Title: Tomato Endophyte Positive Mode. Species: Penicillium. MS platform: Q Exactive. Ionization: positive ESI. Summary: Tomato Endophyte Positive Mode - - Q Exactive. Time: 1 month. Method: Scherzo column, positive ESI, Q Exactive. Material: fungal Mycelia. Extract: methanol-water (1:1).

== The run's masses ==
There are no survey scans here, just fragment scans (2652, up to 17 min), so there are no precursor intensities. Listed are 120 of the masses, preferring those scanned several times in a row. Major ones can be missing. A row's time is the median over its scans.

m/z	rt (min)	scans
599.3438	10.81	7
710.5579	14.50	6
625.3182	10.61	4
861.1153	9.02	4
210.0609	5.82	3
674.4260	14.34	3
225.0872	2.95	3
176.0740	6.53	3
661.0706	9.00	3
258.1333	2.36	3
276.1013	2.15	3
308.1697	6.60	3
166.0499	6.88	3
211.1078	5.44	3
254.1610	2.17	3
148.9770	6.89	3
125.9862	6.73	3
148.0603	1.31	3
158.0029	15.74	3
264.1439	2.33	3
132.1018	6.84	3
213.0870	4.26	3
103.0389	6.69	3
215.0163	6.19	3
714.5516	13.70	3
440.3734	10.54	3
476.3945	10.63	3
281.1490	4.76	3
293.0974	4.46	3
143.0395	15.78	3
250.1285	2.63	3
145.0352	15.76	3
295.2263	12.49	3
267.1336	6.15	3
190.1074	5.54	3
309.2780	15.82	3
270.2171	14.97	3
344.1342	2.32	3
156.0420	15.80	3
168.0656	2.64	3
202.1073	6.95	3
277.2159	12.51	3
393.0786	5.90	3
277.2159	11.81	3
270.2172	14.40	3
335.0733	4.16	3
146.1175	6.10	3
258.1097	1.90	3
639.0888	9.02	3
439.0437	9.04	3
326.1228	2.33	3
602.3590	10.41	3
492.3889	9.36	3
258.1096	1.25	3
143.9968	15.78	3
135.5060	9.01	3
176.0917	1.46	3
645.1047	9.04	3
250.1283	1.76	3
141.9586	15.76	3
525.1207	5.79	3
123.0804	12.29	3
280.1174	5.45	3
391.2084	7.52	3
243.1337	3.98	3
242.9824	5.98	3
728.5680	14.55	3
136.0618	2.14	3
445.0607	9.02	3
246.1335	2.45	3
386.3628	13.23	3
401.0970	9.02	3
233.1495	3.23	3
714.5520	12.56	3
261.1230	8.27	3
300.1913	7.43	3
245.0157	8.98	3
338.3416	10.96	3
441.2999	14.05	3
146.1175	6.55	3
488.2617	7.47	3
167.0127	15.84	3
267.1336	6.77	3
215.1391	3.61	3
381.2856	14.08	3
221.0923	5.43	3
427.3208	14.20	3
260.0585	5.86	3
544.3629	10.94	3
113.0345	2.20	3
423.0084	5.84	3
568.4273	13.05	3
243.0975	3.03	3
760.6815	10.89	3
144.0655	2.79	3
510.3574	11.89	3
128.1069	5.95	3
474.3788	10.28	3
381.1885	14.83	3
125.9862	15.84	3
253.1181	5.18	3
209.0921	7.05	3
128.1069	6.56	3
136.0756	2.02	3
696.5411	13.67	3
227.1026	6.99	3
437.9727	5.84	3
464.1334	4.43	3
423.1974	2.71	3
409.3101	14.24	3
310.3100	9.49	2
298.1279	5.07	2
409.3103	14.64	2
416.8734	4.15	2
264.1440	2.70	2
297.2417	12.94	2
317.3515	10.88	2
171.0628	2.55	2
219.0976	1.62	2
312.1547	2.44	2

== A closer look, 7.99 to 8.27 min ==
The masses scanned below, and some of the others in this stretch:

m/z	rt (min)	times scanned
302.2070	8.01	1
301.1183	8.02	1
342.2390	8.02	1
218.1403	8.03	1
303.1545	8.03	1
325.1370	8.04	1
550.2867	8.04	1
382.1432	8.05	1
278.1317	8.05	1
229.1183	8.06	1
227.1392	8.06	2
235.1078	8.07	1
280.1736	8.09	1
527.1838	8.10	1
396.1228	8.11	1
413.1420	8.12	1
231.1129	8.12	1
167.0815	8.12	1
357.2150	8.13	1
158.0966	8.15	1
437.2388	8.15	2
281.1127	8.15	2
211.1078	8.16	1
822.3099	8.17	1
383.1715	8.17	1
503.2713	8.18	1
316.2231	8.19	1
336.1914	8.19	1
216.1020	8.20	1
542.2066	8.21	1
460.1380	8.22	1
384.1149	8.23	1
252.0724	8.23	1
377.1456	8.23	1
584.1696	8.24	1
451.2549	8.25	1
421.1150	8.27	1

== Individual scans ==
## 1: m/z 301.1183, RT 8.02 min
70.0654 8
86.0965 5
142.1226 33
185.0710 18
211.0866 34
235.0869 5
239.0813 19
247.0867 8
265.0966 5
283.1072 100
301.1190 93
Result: [M+H]+ of C16H16N2O4; best candidate, uncertain: 3,4,5-trihydroxy-1-(9H-pyrido[3,4-b]indol-1-yl)pentan-1-one, O=C(CC(O)C(O)CO)c1nccc2c1[nH]c1ccccc12. Likely class: Harmala alkaloids.
Fragment ions:
  301.1190: precursor
  283.1072: C16H15N2O3+ loss of H2O
  265.0966: C16H13N2O2+ loss of 2 H2O
  247.0867: C16H11N2O+ loss of 3 H2O
  239.0813: C14H11N2O2+ loss of C2H6O2
  235.0869: C15H11N2O+
  211.0866: C13H11N2O+ loss of C3H6O3
  185.0710: C11H9N2O+
  70.0654: C4H8N+
Candidates for C16H16N2O4 [M+H]+, with the chance of each:
  3,4,5-trihydroxy-1-(9H-pyrido[3,4-b]indol-1-yl)pentan-1-one, O=C(CC(O)C(O)CO)c1nccc2c1[nH]c1ccccc12, p=0.61
  3,4,5-trihydroxy-2-(9H-pyrido[3,4-b]indol-1-yl)pentanal, O=CC(c1nccc2c1[nH]c1ccccc12)C(O)C(O)CO, p=0.03
  none of these, p=0.36

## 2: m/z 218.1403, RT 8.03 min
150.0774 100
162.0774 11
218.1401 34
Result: C11H16N5+; most likely C11H15N5 as [M+H]+. No structure assigned.
Fragment ions:
  218.1401: precursor
  162.0774: C7H8N5+ loss of C4H8
  150.0774: C6H8N5+ loss of C5H8
Candidates for C11H15N5 [M+H]+, with the chance of each:
  7-methyl-N-(3-methylbut-2-enyl)purin-6-amine, CC(C)=CCNc1ncnc2ncn(C)c12, p=0.26
  9-methyl-N-(3-methylbut-2-enyl)purin-6-amine, CC(C)=CCNc1ncnc2c1ncn2C, p=0.23
  none of these, p=0.51

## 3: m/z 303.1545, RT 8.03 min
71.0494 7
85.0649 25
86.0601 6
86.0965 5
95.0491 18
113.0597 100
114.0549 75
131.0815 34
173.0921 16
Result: Likely CC(=O)NC(CCCN(O)C(=O)C=C(C)CCO)C(=O)O (C13H22N2O6, [M+H]+).
Fragment ions:
  173.0921: C7H13N2O3+
  131.0815: C5H11N2O2+
  114.0549: C5H8NO2+
  113.0597: C6H9O2+ (piece *C(=O)C=C(C)CCO)
  95.0491: C6H7O+
  86.0965: C5H12N+
  86.0601: C4H8NO+
  85.0649: C5H9O+ (piece *C=C(C)CCO)
  71.0494: C4H7O+
Candidates for C13H22N2O6 [M+H]+, with the chance of each:
  CC(=O)NC(CCCN(O)C(=O)C=C(C)CCO)C(=O)O, p=0.74
  none of these, p=0.26

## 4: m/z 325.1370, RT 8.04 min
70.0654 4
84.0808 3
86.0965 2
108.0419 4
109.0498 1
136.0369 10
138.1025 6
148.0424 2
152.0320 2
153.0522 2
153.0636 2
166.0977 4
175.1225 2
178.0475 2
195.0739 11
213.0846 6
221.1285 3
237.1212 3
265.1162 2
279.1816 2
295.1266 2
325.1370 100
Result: Appears at about the same time as scan 3, and the two masses fit one molecule, C13H22N2O6, as [M+H]+ there and [M+Na]+ here. Likely CC(=O)NC(CCCN(O)C(=O)C=C(C)CCO)C(=O)O (C13H22N2O6, [M+Na]+). This ion alone may not settle the call.
Fragment ions:
  325.1370: precursor
  295.1266: C12H20N2NaO5+ loss of CH2O
  265.1162: C11H18N2NaO4+ loss of C2H4O2
  237.1212: C10H18N2NaO3+ loss of C3H4O3
  221.1285: C12H17N2O2+
  213.0846: C7H14N2NaO4+
  195.0739: C7H12N2NaO3+
  178.0475: C7H9NNaO3+
  175.1225: C11H15N2+
  153.0636: C5H10N2NaO2+
  153.0522: C6H10NaO3+
  152.0320: C5H7NNaO3+
  136.0369: C5H7NNaO2+
  109.0498: C3H9O4+
  108.0419: C4H7NNaO+
  86.0965: C5H12N+
  84.0808: C5H10N+
  70.0654: C4H8N+

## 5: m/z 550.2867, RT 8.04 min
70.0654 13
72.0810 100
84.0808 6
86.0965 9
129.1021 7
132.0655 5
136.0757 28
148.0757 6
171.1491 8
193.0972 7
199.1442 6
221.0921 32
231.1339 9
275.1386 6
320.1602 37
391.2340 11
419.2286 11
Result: C26H40N5O8+; most likely C26H39N5O8 as [M+H]+. No structure assigned. Likely class: Carboxylic acids and derivatives.
Fragment ions:
  419.2286: C21H31N4O5+
  320.1602: C16H22N3O4+
  275.1386: C15H19N2O3+
  231.1339: C10H19N2O4+
  221.0921: C11H13N2O3+
  199.1442: C10H19N2O2+
  193.0972: C10H13N2O2+
  171.1491: C9H19N2O+
  148.0757: C9H10NO+
  136.0757: C8H10NO+
  132.0655: C5H10NO3+
  129.1021: C6H13N2O+
  86.0965: C5H12N+
  84.0808: C5H10N+
  72.0810: C4H10N+
  70.0654: C4H8N+

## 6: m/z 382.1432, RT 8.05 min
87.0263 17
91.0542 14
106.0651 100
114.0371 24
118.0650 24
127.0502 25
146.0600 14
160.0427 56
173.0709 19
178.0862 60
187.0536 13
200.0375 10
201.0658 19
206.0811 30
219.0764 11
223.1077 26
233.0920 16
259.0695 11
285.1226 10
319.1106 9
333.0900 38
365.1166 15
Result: C17H24N3O5S+; most likely C17H23N3O5S as [M+H]+. No structure assigned. Likely class: Carboxylic acids and derivatives.
Fragment ions:
  365.1166: C17H21N2O5S+ loss of NH3
  333.0900: C16H17N2O4S+
  319.1106: C16H19N2O3S+ loss of CH5NO2
  285.1226: C16H17N2O3+
  233.0920: C12H13N2O3+
  223.1077: C11H15N2O3+
  219.0764: C11H11N2O3+
  206.0811: C11H12NO3+
  201.0658: C11H9N2O2+
  200.0375: C8H10NO3S+
  178.0862: C10H12NO2+
  173.0709: C10H9N2O+
  160.0427: C6H10NO2S+
  146.0600: C9H8NO+
  127.0502: C5H7N2O2+
  118.0650: C8H8N+
  114.0371: C5H8NS+
  106.0651: C7H8N+
  91.0542: C7H7+
  87.0263: C4H7S+
Candidates for C17H23N3O5S [M+H]+, with the chance of each:
  COC(=O)C(NC(=O)C(N)c1ccccc1)C1NC(C(=O)O)C(C)(C)S1 (in silico), p=0.14
  none of these, p=0.86

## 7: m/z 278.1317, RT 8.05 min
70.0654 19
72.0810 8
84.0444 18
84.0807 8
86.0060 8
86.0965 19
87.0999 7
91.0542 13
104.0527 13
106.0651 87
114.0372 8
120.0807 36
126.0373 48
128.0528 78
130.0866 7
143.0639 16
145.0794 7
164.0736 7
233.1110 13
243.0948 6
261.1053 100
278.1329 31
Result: Ion formula probably C14H20N3OS+.
Fragment ions:
  278.1329: precursor
  261.1053: C14H17N2OS+ loss of NH3
  243.0948: C14H15N2S+ loss of H2O + NH3
  233.1110: C13H17N2S+ loss of CH3NO
  145.0794: C6H13N2S+
  143.0639: C6H11N2S+
  128.0528: C6H10NS+
  126.0373: C6H8NS+
  120.0807: C8H10N+
  114.0372: C5H8NS+
  106.0651: C7H8N+
  104.0527: C4H10NS+
  91.0542: C7H7+
  86.0965: C5H12N+
  86.0060: C3H4NS+
  84.0807: C5H10N+
  84.0444: C4H6NO+
  72.0810: C4H10N+
  70.0654: C4H8N+

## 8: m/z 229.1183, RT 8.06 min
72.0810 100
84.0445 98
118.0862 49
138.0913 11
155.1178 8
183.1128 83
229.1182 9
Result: Ion formula C10H17N2O4+; adduct and structure open. Likely class: Carboxylic acids and derivatives.
Fragment ions:
  229.1182: precursor
  183.1128: C9H15N2O2+ loss of CH2O2
  155.1178: C8H15N2O+ loss of C2H2O3
  138.0913: C8H12NO+ loss of C2H5NO3
  118.0862: C5H12NO2+
  84.0445: C4H6NO+
  72.0810: C4H10N+
Candidates for C10H16N2O4 [M+H]+, with the chance of each:
  Pyroglutamylvaline, CC(C)C(NC(=O)C1CCC(=O)N1)C(=O)O, p=0.29
  3-(3,6-dioxo-5-propan-2-ylpiperazin-2-yl)propanoic acid, CC(C)C1NC(=O)C(CCC(=O)O)NC1=O, p=0.07
  none of these, p=0.64

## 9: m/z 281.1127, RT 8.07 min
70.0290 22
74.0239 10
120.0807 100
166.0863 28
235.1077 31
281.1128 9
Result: [M+H]+ of C13H16N2O5; best candidate, uncertain: beta-aspartyl-phenylalanine, NC(CC(=O)NC(Cc1ccccc1)C(=O)O)C(=O)O.
Fragment ions:
  281.1128: precursor
  235.1077: C12H15N2O3+ loss of CH2O2
  166.0863: C9H12NO2+
  120.0807: C8H10N+
  74.0239: C2H4NO2+
  70.0290: C3H4NO+
Candidates for C13H16N2O5 [M+H]+, with the chance of each:
  beta-aspartyl-phenylalanine, NC(CC(=O)NC(Cc1ccccc1)C(=O)O)C(=O)O, p=0.62
  Asp-Phe, NC(CC(=O)O)C(=O)NC(Cc1ccccc1)C(=O)O, p=0.05
  none of these, p=0.33

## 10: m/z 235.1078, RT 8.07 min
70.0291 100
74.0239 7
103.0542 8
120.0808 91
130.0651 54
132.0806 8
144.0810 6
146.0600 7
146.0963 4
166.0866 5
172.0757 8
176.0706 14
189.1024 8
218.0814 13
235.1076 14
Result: Ion formula C12H15N2O3+; adduct and structure open. Likely class: Carboxylic acids and derivatives.
Fragment ions:
  235.1076: precursor
  218.0814: C12H12NO3+ loss of NH3
  189.1024: C11H13N2O+ loss of CH2O2
  176.0706: C10H10NO2+ loss of C2H5NO
  172.0757: C11H10NO+ loss of CH5NO2
  166.0866: C9H12NO2+ loss of C3H3NO
  146.0963: C10H12N+ loss of C2H3NO3
  146.0600: C9H8NO+ loss of C3H7NO2
  144.0810: C10H10N+ loss of C2H5NO3
  132.0806: C9H10N+
  130.0651: C9H8N+
  120.0808: C8H10N+
  103.0542: C8H7+
  74.0239: C2H4NO2+
  70.0291: C3H4NO+

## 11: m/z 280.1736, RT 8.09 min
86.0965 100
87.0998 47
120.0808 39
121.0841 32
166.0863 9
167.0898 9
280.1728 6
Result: Tentatively H-Leu-Phe-OH, CC(C)CC(N)C(=O)NC(Cc1ccccc1)C(=O)O or a related isomer (C15H22N2O3, [M+H]+). Likely class: Carboxylic acids and derivatives. What was isolated is the M+1 isotope of that ion.

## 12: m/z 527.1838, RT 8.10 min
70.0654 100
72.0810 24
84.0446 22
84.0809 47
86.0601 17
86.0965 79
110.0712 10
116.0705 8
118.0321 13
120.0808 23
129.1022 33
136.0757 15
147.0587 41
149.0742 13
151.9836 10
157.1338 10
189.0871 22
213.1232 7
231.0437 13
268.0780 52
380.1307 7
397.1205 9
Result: Low-mass fragments fit 157.1338 C8H17N2O+, 136.0757 C8H10NO+, 129.1022 C6H13N2O+, 120.0808 C8H10N+, 116.0705 C5H10NO2+, 110.0712 C5H8N3+, 86.0965 C5H12N+, 86.0601 C4H8NO+, 84.0809 C5H10N+, 84.0446 C4H6NO+, 72.0810 C4H10N+, 70.0654 C4H8N+. Candidate ion formulas, none certain: C27H31N2O7S+, score 0.09. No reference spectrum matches.

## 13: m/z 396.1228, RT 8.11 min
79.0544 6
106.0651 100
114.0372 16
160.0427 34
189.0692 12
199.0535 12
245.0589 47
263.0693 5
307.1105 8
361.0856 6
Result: C17H22N3O6S+; most likely C17H21N3O6S as [M+H]+. No structure assigned. Likely class: Carboxylic acids and derivatives.
Fragment ions:
  361.0856: C17H17N2O5S+ loss of H2O + NH3
  307.1105: C15H19N2O3S+ loss of C2H3NO3
  263.0693: C9H15N2O5S+
  245.0589: C9H13N2O4S+
  160.0427: C6H10NO2S+
  114.0372: C5H8NS+
  106.0651: C7H8N+
  79.0544: C6H7+
Candidates for C17H21N3O6S [M+H]+, with the chance of each:
  CC1(C)SC(C(NC(=O)C(N)c2ccccc2)C(=O)O)N(C=O)C1C(=O)O, p=0.18
  CC1(C)SC(C(NC(=O)C(NC=O)c2ccccc2)C(=O)O)NC1C(=O)O (in silico), p=0.06
  none of these, p=0.76

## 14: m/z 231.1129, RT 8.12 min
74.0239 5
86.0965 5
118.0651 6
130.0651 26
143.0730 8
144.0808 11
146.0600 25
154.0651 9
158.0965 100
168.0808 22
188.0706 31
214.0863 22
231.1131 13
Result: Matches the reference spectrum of Tetrahydroharman-3-carboxylic acid. Formula C13H14N2O2, ion [M+H]+, structure CC1NC(C(=O)O)Cc2c1[nH]c1ccccc21. (Alkaloids and derivatives > Harmala alkaloids).
Fragment ions:
  231.1131: precursor
  214.0863: C13H12NO2+ loss of NH3
  188.0706: C11H10NO2+ loss of C2H5N
  168.0808: C12H10N+ loss of CH5NO2
  158.0965: C11H12N+ loss of C2H3NO2
  154.0651: C11H8N+ loss of C2H7NO2
  146.0600: C9H8NO+ loss of C4H7NO
  144.0808: C10H10N+ loss of C3H5NO2
  130.0651: C9H8N+ indolylmethyl (quinolinium)
  118.0651: C8H8N+
  74.0239: C2H4NO2+

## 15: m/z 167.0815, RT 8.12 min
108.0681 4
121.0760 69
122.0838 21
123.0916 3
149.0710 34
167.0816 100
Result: Ion formula C8H11N2O2+; adduct and structure open. Possibly formed in the source.
Fragment ions:
  167.0816: precursor
  149.0710: C8H9N2O+ loss of H2O
  123.0916: C7H11N2+ loss of CO2
  122.0838: C7H10N2+•
  121.0760: C7H9N2+ loss of CH2O2

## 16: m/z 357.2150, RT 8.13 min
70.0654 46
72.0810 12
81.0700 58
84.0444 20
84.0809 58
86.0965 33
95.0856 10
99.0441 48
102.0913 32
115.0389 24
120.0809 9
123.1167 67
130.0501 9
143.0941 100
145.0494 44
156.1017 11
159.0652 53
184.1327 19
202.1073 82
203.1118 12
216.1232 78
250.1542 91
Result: Low-mass fragments fit 156.1017 C8H14NO2+, 130.0501 C5H8NO3+, 123.1167 C9H15+, 120.0809 C8H10N+, 115.0389 C5H7O3+, 102.0913 C5H12NO+, 99.0441 C5H7O2+, 95.0856 C7H11+, 86.0965 C5H12N+, 84.0809 C5H10N+, 84.0444 C4H6NO+, 81.0700 C6H9+, 72.0810 C4H10N+, 70.0654 C4H8N+. Formula: undetermined. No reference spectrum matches.

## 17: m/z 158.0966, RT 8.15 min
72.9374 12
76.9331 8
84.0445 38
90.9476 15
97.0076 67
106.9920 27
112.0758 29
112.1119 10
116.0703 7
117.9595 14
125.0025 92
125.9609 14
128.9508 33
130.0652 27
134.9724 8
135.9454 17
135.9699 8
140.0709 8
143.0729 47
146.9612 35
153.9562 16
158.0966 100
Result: Ion formula C11H12N+; adduct and structure open. Possibly formed in the source. Some main peaks are unassigned, so the spectrum may be mixed.

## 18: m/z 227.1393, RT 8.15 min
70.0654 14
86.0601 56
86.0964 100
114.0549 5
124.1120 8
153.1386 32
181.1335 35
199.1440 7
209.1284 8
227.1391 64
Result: C11H19N2O3+; most likely C11H18N2O3 as [M+H]+. No structure assigned. Likely class: Carboxylic acids and derivatives.
Fragment ions:
  227.1391: precursor
  209.1284: C11H17N2O2+ loss of H2O
  199.1440: C10H19N2O2+ loss of CO
  181.1335: C10H17N2O+ loss of CH2O2
  153.1386: C9H17N2+ loss of C2H2O3
  124.1120: C8H14N+
  114.0549: C5H8NO2+
  86.0964: C5H12N+
  86.0601: C4H8NO+
  70.0654: C4H8N+
Candidates for C11H18N2O3 [M+H]+, with the chance of each:
  CC(C)CC1NC(=O)C2C(O)CCN2C1=O, p=0.27
  cyclo(L-Leu-L-4-Hyp), CC(C)CC1NC(=O)C2CC(O)CN2C1=O, p=0.12
  cyclo(2-Hydroxy-Pro-Leu), CC(C)CC1NC(=O)C2(O)CCCN2C1=O, p=0.09
  CCC(C)C1NC(=O)C2C(O)CCN2C1=O, p=0.06
  CC(C)CC1N=C(O)C2CCC(O)N2C1=O, p=0.06
  none of these, p=0.40

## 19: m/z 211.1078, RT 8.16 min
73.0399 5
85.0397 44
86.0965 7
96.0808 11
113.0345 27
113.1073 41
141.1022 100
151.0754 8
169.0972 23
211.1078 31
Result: Ion formula C10H15N2O3+; adduct and structure open. Likely class: Carboxylic acids and derivatives.
Fragment ions:
  211.1078: precursor
  169.0972: C8H13N2O2+ loss of C2H2O
  151.0754: C9H11O2+ loss of CH4N2O
  141.1022: C7H13N2O+ loss of C3H2O2
  113.1073: C6H13N2+ loss of C4H2O3
  113.0345: C4H5N2O2+ loss of C6H10O
  96.0808: C6H10N+
  86.0965: C5H12N+
  85.0397: C3H5N2O+
  73.0399: C2H5N2O+

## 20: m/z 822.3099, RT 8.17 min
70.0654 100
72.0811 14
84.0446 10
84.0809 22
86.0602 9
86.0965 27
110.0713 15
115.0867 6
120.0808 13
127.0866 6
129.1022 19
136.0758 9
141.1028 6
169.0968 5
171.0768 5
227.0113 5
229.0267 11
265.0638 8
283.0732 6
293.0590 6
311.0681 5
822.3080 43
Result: Low-mass fragments fit 171.0768 C7H11N2O3+, 141.1028 C7H13N2O+, 136.0758 C8H10NO+, 129.1022 C6H13N2O+, 127.0866 C6H11N2O+, 120.0808 C8H10N+, 115.0867 C5H11N2O+, 110.0713 C5H8N3+, 86.0965 C5H12N+, 86.0602 C4H8NO+, 84.0809 C5H10N+, 84.0446 C4H6NO+, 72.0811 C4H10N+, 70.0654 C4H8N+. Formula: undetermined. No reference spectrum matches.

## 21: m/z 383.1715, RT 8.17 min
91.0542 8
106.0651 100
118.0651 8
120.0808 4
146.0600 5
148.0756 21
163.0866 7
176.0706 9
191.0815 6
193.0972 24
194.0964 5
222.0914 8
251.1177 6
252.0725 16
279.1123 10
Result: C20H23N4O4+; most likely C20H22N4O4 as [M+H]+. No structure assigned.
Fragment ions:
  279.1123: C17H15N2O2+
  251.1177: C16H15N2O+
  222.0914: C15H12NO+
  194.0964: C14H12N+
  193.0972: C10H13N2O2+
  191.0815: C10H11N2O2+
  176.0706: C10H10NO2+
  163.0866: C9H11N2O+
  148.0756: C9H10NO+
  146.0600: C9H8NO+
  120.0808: C8H10N+
  118.0651: C8H8N+
  106.0651: C7H8N+
  91.0542: C7H7+

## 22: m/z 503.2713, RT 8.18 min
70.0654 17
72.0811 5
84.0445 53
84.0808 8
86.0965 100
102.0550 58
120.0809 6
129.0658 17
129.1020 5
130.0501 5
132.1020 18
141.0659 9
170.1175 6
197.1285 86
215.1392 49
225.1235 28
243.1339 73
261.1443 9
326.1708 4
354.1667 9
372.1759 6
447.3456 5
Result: Tentatively CC(C)CC(N)C(=O)NC(CCC(=O)O)C(=O)NC(CCC(=O)O)C(=O)NC(CC(C)C)C(=O)O or a related isomer (C22H38N4O9, [M+H]+). Likely class: Polypeptides.
Fragment ions:
  372.1759: C16H26N3O7+
  354.1667: C16H24N3O6+
  326.1708: C15H24N3O5+
  261.1443: C11H21N2O5+
  243.1339: C11H19N2O4+
  225.1235: C11H17N2O3+
  215.1392: C10H19N2O3+
  197.1285: C10H17N2O2+
  170.1175: C9H16NO2+
  141.0659: C6H9N2O2+
  132.1020: C6H14NO2+
  130.0501: C5H8NO3+
  129.1020: C6H13N2O+
  129.0658: C5H9N2O2+
  120.0809: C8H10N+
  102.0550: C4H8NO2+
  86.0965: C5H12N+
  84.0808: C5H10N+
  84.0445: C4H6NO+
  72.0811: C4H10N+
  70.0654: C4H8N+
Candidates for C22H38N4O9 [M+H]+, with the chance of each:
  CC(C)CC(N)C(=O)NC(CCC(=O)O)C(=O)NC(CCC(=O)O)C(=O)NC(CC(C)C)C(=O)O, p=0.34
  none of these, p=0.66

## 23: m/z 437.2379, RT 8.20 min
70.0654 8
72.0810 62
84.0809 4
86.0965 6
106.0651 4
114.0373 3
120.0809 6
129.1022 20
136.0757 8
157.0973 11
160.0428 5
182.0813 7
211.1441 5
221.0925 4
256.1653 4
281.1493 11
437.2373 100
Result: C21H33N4O6+; most likely C21H32N4O6 as [M+H]+. No structure assigned. Likely class: Polypeptides. This scan alone may not settle the call.
Fragment ions:
  437.2373: precursor
  281.1493: C14H21N2O4+
  256.1653: C12H22N3O3+
  221.0925: C11H13N2O3+
  211.1441: C11H19N2O2+
  182.0813: C9H12NO3+
  157.0973: C7H13N2O2+
  136.0757: C8H10NO+
  129.1022: C6H13N2O+
  120.0809: C8H10N+
  106.0651: C7H8N+
  86.0965: C5H12N+
  84.0809: C5H10N+
  72.0810: C4H10N+
  70.0654: C4H8N+

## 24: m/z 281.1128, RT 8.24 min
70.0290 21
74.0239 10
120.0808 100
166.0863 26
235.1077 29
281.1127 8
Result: [M+H]+ of C13H16N2O5; best candidate, uncertain: beta-aspartyl-phenylalanine, NC(CC(=O)NC(Cc1ccccc1)C(=O)O)C(=O)O.
Fragment ions:
  281.1127: precursor
  235.1077: C12H15N2O3+ loss of CH2O2
  166.0863: C9H12NO2+
  120.0808: C8H10N+
  74.0239: C2H4NO2+
  70.0290: C3H4NO+
Candidates for C13H16N2O5 [M+H]+, with the chance of each:
  beta-aspartyl-phenylalanine, NC(CC(=O)NC(Cc1ccccc1)C(=O)O)C(=O)O, p=0.62
  Asp-Phe, NC(CC(=O)O)C(=O)NC(Cc1ccccc1)C(=O)O, p=0.05
  none of these, p=0.33

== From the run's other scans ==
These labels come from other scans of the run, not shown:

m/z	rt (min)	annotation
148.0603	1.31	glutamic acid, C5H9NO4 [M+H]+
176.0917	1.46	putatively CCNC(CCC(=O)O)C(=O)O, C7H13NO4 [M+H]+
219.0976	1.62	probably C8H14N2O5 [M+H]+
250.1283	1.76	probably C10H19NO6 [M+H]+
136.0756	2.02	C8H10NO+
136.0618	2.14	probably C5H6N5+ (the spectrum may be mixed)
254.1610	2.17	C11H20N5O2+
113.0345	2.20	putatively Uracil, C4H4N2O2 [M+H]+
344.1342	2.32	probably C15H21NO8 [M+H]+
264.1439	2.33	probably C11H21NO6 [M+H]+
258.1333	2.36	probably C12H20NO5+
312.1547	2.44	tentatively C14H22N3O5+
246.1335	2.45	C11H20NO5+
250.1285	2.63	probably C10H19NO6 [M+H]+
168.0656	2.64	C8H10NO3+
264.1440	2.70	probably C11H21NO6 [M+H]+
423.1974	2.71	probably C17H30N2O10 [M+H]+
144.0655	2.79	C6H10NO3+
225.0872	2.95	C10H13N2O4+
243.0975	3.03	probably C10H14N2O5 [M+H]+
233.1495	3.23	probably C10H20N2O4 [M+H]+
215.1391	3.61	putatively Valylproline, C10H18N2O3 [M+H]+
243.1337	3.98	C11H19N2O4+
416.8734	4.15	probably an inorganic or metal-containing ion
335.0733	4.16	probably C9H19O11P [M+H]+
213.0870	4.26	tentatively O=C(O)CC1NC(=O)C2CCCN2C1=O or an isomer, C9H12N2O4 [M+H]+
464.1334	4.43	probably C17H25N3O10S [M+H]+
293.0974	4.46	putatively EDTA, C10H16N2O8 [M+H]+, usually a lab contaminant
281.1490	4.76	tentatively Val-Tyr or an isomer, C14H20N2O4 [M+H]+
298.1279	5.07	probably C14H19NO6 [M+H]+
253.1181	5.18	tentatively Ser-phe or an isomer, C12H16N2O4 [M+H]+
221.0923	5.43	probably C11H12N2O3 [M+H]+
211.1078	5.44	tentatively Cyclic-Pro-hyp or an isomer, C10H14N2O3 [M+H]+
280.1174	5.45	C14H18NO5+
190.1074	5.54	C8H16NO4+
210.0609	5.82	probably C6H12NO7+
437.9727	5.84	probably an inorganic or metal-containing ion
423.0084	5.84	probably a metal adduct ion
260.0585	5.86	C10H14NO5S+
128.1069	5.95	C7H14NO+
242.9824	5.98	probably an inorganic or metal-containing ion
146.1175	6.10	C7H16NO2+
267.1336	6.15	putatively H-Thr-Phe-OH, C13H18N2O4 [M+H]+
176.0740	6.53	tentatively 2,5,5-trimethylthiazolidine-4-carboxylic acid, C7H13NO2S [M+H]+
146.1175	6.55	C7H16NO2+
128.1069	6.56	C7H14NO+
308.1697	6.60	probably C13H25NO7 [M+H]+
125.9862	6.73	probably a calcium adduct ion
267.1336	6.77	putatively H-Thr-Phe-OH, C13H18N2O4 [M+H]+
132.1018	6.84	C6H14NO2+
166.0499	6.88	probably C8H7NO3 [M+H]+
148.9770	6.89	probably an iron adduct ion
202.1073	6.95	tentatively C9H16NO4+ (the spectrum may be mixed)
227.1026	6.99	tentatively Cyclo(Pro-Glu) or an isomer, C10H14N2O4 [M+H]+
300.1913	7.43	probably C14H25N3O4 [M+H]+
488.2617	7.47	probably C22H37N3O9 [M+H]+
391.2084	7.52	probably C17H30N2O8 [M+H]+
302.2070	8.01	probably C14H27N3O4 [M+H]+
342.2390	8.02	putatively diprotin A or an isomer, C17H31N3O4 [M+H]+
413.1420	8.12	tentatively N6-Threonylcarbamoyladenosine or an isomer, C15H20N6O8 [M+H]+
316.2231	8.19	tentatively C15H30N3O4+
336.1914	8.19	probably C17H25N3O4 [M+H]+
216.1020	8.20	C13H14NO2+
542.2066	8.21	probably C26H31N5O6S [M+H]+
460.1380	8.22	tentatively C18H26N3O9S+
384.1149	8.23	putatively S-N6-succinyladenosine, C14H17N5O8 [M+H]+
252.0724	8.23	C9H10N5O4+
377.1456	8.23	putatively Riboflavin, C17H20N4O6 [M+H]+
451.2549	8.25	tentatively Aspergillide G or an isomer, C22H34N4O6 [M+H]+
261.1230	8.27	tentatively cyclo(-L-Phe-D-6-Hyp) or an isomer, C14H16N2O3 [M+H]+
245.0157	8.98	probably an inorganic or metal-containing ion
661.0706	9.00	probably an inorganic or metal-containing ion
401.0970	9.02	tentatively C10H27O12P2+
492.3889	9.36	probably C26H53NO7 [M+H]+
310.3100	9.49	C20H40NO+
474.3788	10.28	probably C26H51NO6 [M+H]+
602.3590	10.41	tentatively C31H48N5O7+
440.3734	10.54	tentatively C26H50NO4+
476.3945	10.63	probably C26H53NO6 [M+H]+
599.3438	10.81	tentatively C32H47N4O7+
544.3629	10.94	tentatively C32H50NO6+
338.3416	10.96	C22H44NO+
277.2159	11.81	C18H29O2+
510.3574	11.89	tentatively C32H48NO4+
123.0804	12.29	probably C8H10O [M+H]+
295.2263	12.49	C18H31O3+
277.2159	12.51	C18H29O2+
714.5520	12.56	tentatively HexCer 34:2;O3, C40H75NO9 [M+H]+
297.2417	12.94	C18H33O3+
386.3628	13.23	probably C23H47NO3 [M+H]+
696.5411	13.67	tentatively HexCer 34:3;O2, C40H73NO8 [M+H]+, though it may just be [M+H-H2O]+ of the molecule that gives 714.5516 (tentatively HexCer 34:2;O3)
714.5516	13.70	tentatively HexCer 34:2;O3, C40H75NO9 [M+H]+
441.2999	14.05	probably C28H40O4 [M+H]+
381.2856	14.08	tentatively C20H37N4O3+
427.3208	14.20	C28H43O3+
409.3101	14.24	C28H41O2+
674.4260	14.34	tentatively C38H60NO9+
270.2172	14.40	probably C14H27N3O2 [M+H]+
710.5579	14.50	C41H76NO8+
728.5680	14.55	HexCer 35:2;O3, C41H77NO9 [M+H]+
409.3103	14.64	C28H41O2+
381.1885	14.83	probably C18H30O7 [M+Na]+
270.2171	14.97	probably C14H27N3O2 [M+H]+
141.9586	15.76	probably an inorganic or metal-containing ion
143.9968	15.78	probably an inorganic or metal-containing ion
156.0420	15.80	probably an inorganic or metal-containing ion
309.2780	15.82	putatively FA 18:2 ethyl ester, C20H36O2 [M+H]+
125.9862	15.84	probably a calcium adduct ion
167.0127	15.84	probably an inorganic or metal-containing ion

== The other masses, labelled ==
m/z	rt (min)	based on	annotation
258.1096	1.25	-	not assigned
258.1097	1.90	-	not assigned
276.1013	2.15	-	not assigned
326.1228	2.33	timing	probably [M+H-H2O]+ of the molecule that gives 344.1342 (C15H21NO8)
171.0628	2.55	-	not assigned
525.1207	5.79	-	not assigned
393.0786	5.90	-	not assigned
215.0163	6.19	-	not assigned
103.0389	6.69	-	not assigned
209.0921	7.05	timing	probably [M+H-H2O]+ of the molecule that gives 227.1026 (tentatively Cyclo(Pro-Glu) or an isomer)
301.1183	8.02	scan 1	tentatively 3,4,5-trihydroxy-1-(9H-pyrido[3,4-b]indol-1-yl)pentan-1-one, C16H16N2O4 [M+H]+
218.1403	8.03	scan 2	probably C11H15N5 [M+H]+
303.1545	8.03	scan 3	likely CC(=O)NC(CCCN(O)C(=O)C=C(C)CCO)C(=O)O, C13H22N2O6 [M+H]+
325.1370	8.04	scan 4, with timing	probably [M+Na]+ of the molecule that gives 303.1545 (likely CC(=O)NC(CCCN(O)C(=O)C=C(C)CCO)C(=O)O)
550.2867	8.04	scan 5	probably C26H39N5O8 [M+H]+
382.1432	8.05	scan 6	probably C17H23N3O5S [M+H]+
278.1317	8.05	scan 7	tentatively C14H20N3OS+
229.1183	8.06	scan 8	C10H17N2O4+
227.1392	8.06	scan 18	probably C11H18N2O3 [M+H]+
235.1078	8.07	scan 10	C12H15N2O3+
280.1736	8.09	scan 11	perhaps an isotope peak of C15H23N2O3+
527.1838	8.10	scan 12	not assigned
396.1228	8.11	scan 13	probably C17H21N3O6S [M+H]+
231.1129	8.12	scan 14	putatively Tetrahydroharman-3-carboxylic acid, C13H14N2O2 [M+H]+
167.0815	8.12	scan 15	C8H11N2O2+
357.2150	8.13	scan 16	not assigned
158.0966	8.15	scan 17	probably C11H12N+ (the spectrum may be mixed)
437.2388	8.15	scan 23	probably C21H32N4O6 [M+H]+
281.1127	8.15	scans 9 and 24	tentatively beta-aspartyl-phenylalanine, C13H16N2O5 [M+H]+
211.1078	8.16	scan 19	C10H15N2O3+
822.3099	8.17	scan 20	not assigned
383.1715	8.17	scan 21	probably C20H22N4O4 [M+H]+
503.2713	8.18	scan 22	tentatively CC(C)CC(N)C(=O)NC(CCC(=O)O)C(=O)NC(CCC(=O)O)C(=O)NC(CC(C)C)C(=O)O or an isomer, C22H38N4O9 [M+H]+
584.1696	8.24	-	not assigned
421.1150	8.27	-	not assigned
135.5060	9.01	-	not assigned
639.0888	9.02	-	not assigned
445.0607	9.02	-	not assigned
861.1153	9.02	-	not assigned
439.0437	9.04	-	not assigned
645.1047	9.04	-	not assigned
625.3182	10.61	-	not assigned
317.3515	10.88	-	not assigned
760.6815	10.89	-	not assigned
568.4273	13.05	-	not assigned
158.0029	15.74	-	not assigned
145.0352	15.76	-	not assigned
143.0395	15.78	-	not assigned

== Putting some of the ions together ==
- At 2.32 min, 2 masses probably come from one molecule, C15H21NO8: 344.1342 [M+H]+ and 326.1228 [M+H-H2O]+.
- At 6.99 min, 2 masses probably come from one molecule, tentatively Cyclo(Pro-Glu) or an isomer (C10H14N2O4): 227.1026 [M+H]+ and 209.0921 [M+H-H2O]+.
- At 8.03 min, 2 masses probably come from one molecule, likely CC(=O)NC(CCCN(O)C(=O)C=C(C)CCO)C(=O)O (C13H22N2O6): 303.1545 [M+H]+ and 325.1370 [M+Na]+.